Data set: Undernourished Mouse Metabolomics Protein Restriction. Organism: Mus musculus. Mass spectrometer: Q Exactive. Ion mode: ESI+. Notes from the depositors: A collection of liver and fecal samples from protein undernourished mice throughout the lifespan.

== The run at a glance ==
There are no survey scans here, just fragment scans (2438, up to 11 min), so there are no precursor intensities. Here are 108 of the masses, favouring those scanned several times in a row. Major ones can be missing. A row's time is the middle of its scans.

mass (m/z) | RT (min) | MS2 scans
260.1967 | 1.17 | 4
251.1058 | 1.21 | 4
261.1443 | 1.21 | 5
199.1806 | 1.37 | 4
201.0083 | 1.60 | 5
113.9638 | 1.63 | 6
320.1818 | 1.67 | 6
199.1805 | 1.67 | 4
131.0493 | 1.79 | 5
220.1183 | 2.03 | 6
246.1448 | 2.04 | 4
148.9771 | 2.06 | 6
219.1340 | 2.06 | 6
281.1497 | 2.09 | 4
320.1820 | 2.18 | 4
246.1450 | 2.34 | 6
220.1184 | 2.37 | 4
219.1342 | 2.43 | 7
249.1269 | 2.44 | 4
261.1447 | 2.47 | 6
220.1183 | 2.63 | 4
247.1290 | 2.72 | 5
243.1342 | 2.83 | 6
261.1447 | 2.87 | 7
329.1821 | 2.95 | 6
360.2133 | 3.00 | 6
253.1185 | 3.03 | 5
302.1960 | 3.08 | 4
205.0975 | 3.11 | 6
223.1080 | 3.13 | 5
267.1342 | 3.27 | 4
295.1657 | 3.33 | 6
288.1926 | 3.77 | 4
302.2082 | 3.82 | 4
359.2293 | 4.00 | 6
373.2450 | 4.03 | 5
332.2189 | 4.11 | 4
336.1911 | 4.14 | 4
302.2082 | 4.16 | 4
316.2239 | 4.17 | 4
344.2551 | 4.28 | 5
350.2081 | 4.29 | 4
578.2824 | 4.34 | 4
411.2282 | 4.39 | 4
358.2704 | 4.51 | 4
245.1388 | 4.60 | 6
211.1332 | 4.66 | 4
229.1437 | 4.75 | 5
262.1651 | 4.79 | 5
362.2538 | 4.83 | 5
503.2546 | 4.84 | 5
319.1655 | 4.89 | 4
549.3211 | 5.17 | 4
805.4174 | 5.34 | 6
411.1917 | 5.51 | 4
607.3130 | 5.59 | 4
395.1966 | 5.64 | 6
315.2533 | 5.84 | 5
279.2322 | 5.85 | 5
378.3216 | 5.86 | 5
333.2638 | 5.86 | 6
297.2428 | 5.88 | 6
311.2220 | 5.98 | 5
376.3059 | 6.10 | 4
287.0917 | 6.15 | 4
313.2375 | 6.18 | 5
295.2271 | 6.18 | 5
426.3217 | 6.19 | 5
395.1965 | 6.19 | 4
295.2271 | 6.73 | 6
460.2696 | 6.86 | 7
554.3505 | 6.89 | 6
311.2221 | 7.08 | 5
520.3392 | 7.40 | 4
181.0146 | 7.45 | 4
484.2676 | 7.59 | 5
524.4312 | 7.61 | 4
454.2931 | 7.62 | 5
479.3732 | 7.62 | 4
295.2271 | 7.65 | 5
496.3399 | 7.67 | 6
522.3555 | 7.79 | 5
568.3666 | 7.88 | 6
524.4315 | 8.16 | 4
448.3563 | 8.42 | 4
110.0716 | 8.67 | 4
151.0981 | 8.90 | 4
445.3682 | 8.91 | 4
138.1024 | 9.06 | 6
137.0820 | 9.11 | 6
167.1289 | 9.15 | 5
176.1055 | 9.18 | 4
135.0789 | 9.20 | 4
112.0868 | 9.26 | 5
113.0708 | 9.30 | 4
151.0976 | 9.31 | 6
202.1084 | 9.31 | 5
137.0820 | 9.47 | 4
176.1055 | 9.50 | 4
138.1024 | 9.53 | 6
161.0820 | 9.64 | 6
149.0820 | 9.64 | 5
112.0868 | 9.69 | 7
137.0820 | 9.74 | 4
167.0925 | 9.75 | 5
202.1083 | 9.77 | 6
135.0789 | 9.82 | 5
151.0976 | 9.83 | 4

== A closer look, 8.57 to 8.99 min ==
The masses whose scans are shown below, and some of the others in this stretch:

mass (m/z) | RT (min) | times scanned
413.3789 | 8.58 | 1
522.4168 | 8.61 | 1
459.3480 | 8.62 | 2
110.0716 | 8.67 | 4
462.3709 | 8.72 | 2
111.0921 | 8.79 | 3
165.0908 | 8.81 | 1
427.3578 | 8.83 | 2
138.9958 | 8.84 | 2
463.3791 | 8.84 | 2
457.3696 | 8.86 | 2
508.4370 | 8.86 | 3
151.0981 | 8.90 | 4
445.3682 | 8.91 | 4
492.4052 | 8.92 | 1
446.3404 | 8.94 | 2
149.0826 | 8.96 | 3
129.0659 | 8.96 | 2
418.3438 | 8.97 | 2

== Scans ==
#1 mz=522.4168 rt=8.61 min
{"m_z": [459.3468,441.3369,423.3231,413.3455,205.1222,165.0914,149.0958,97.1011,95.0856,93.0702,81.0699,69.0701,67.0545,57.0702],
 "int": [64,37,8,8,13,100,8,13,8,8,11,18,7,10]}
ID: Likely formula C31H52O5 ([M+NH4]+, ion C31H56NO5+). Class: Prenol lipids.
Annotated peaks:
  459.3468: C29H47O4+
  441.3369: C29H45O3+
  205.1222: C13H17O2+
  165.0914: C10H13O2+
  149.0958: C10H13O+
  97.1011: C7H13+
  95.0856: C7H11+
  93.0702: C7H9+
  81.0699: C6H9+
  69.0701: C5H9+
  67.0545: C5H7+
  57.0702: C4H9+

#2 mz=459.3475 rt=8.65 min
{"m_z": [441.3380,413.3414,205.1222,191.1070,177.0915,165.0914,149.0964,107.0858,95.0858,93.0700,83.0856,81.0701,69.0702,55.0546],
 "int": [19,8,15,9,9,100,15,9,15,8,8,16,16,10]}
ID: Ion formula C29H47O4+; adduct and structure open. Class: Prenol lipids.
Annotated peaks:
  441.3380: C29H45O3+ (loss of H2O)
  413.3414: C28H45O2+ (loss of CH2O2)
  205.1222: C13H17O2+
  191.1070: C12H15O2+
  177.0915: C11H13O2+
  165.0914: C10H13O2+
  149.0964: C10H13O+
  107.0858: C8H11+
  95.0858: C7H11+
  93.0700: C7H9+
  83.0856: C6H11+
  81.0701: C6H9+
  69.0702: C5H9+
  55.0546: C4H7+

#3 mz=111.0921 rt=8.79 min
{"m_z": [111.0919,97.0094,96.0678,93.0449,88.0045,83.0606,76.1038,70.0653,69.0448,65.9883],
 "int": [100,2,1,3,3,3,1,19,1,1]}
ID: Ion formula C6H11N2+; adduct and structure open.
Annotated peaks:
  111.0919: C6H11N2+ (precursor)
  83.0606: C4H7N2+ (loss of C2H4)
  70.0653: C4H8N+ (loss of C2H3N)
  69.0448: C3H5N2+ (loss of C3H6)

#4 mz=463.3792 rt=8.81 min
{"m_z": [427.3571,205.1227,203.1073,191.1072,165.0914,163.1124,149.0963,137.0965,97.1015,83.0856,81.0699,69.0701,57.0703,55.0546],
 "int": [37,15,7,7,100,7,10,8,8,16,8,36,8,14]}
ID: [M+H]+ of C29H50O4; a weak lead is Cc1c(C)c2c(c(C)c1O)CCC(C)(CCCC(C)CCCC(C)(O)CCCC(C)(C)O)O2 or something close to it.
Ranked candidates for C29H50O4 [M+H]+:
  Cc1c(C)c2c(c(C)c1O)CCC(C)(CCCC(C)CCCC(C)(O)CCCC(C)(C)O)O2 15%
  Cc1c(C)c2c(c(C)c1O)CCC(C)(CCCC(C)CC(O)CC(C)CCCC(C)(C)O)O2 5%
  something else 80%
Annotated peaks:
  427.3571: C29H47O2+ (loss of 2 H2O)
  205.1227: C13H17O2+
  203.1073: C13H15O2+
  191.1072: C12H15O2+
  165.0914: C10H13O2+
  163.1124: C11H15O+
  149.0963: C10H13O+
  137.0965: C9H13O+
  97.1015: C7H13+
  83.0856: C6H11+
  81.0699: C6H9+
  69.0701: C5H9+
  57.0703: C4H9+
  55.0546: C4H7+

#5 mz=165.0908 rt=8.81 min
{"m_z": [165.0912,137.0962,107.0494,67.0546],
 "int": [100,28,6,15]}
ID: Likely formula C10H12O2 ([M+H]+, ion C10H13O2+).
Ranked candidates for C10H12O2 [M+H]+:
  8-methyl-9-oxabicyclo[4.2.1]nona-2,4-diene-7-carbaldehyde, CC1C2C=CC=CC(O2)C1C=O 33%
  2,5,5-trimethyl-4H-cyclopenta[b]furan-6-one, Cc1cc2c(o1)C(=O)C(C)(C)C2 4%
  cyclopenten-1-yl(2,3-dihydrofuran-5-yl)methanone, O=C(C1=CCCC1)C1=CCCO1 3%
  something else 60%
Annotated peaks:
  165.0912: C10H13O2+ (precursor)
  137.0962: C9H13O+ (loss of CO)
  107.0494: C7H7O+ (loss of C3H6O)
  67.0546: C5H7+ (loss of C5H6O2)

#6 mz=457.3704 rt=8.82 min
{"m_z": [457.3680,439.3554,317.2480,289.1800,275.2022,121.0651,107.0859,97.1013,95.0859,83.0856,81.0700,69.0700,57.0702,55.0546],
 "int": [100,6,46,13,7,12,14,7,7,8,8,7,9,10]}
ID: Ion formula C30H49O3+; adduct and structure open.
Annotated peaks:
  457.3680: C30H49O3+ (precursor)
  439.3554: C30H47O2+ (loss of H2O)
  317.2480: C21H33O2+ (loss of C9H16O)
  289.1800: C18H25O3+ (loss of C12H24)
  121.0651: C8H9O+
  107.0859: C8H11+
  97.1013: C7H13+
  95.0859: C7H11+
  83.0856: C6H11+
  81.0700: C6H9+
  69.0700: C5H9+
  57.0702: C4H9+
  55.0546: C4H7+

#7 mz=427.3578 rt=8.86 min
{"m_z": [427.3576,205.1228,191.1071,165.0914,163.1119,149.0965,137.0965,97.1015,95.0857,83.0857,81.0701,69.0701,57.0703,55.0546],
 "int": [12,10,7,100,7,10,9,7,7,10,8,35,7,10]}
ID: Appears at about the same time as scan 4, and the two masses fit one molecule, C29H50O4, as [M+H]+ there and [M+H-2H2O]+ here. That would make the ion C29H47O2+.
Annotated peaks:
  427.3576: C29H47O2+ (precursor)
  205.1228: C13H17O2+
  191.1071: C12H15O2+
  165.0914: C10H13O2+
  163.1119: C11H15O+
  149.0965: C10H13O+
  137.0965: C9H13O+
  97.1015: C7H13+
  95.0857: C7H11+
  83.0857: C6H11+
  81.0701: C6H9+
  69.0701: C5H9+
  57.0703: C4H9+
  55.0546: C4H7+

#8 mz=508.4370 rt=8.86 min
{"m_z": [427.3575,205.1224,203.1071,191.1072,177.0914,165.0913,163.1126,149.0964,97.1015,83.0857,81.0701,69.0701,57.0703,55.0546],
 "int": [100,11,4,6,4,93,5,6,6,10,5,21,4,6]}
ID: Ion formula C31H58NO4+; adduct and structure open. Class: Prenol lipids.
Annotated peaks:
  427.3575: C29H47O2+
  205.1224: C13H17O2+
  203.1071: C13H15O2+
  191.1072: C12H15O2+
  177.0914: C11H13O2+
  165.0913: C10H13O2+
  163.1126: C11H15O+
  149.0964: C10H13O+
  97.1015: C7H13+
  83.0857: C6H11+
  81.0701: C6H9+
  69.0701: C5H9+
  57.0703: C4H9+
  55.0546: C4H7+

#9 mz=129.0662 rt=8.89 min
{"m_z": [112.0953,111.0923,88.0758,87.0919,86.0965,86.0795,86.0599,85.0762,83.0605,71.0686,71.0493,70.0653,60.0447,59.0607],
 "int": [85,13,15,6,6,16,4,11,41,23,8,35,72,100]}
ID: Ion formula C5H9N2O2+; adduct and structure open.
Annotated peaks:
  86.0599: C4H8NO+ (loss of HNCO)
  85.0762: C4H9N2+ (loss of CO2)
  83.0605: C4H7N2+ (loss of CH2O2)
  71.0493: C4H7O+ (loss of CH2N2O)
  70.0653: C4H8N+ (loss of CHNO2)
  60.0447: C2H6NO+ (loss of C3H3NO)
  59.0607: C2H7N2+ (loss of C3H2O2)

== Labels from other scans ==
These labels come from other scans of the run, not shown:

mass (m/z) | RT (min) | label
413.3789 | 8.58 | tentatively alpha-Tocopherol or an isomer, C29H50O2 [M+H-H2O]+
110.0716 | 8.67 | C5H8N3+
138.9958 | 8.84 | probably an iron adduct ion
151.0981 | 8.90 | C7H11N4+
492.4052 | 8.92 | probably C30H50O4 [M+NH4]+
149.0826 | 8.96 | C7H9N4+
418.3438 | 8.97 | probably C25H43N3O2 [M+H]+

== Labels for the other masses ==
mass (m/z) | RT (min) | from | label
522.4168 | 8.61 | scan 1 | probably C31H52O5 [M+NH4]+
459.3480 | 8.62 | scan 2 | C29H47O4+
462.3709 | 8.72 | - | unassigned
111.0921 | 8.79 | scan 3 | C6H11N2+
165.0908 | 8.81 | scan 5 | probably C10H12O2 [M+H]+
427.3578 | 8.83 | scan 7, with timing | probably [M+H-2H2O]+ of the molecule that gives 463.3791 (C29H50O4)
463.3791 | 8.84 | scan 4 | tentatively Cc1c(C)c2c(c(C)c1O)CCC(C)(CCCC(C)CCCC(C)(O)CCCC(C)(C)O)O2 or an isomer, C29H50O4 [M+H]+
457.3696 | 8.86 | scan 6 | C30H49O3+
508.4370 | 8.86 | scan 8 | C31H58NO4+
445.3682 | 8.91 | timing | probably [M+H-H2O]+ of the molecule that gives 463.3791 (C29H50O4)
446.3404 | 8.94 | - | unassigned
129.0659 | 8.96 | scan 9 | C5H9N2O2+

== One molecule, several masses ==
- At 8.84 min, 3 masses probably come from one molecule, tentatively Cc1c(C)c2c(c(C)c1O)CCC(C)(CCCC(C)CCCC(C)(O)CCCC(C)(C)O)O2 or an isomer (C29H50O4): 463.3791 [M+H]+, 445.3682 [M+H-H2O]+ and 427.3578 [M+H-2H2O]+.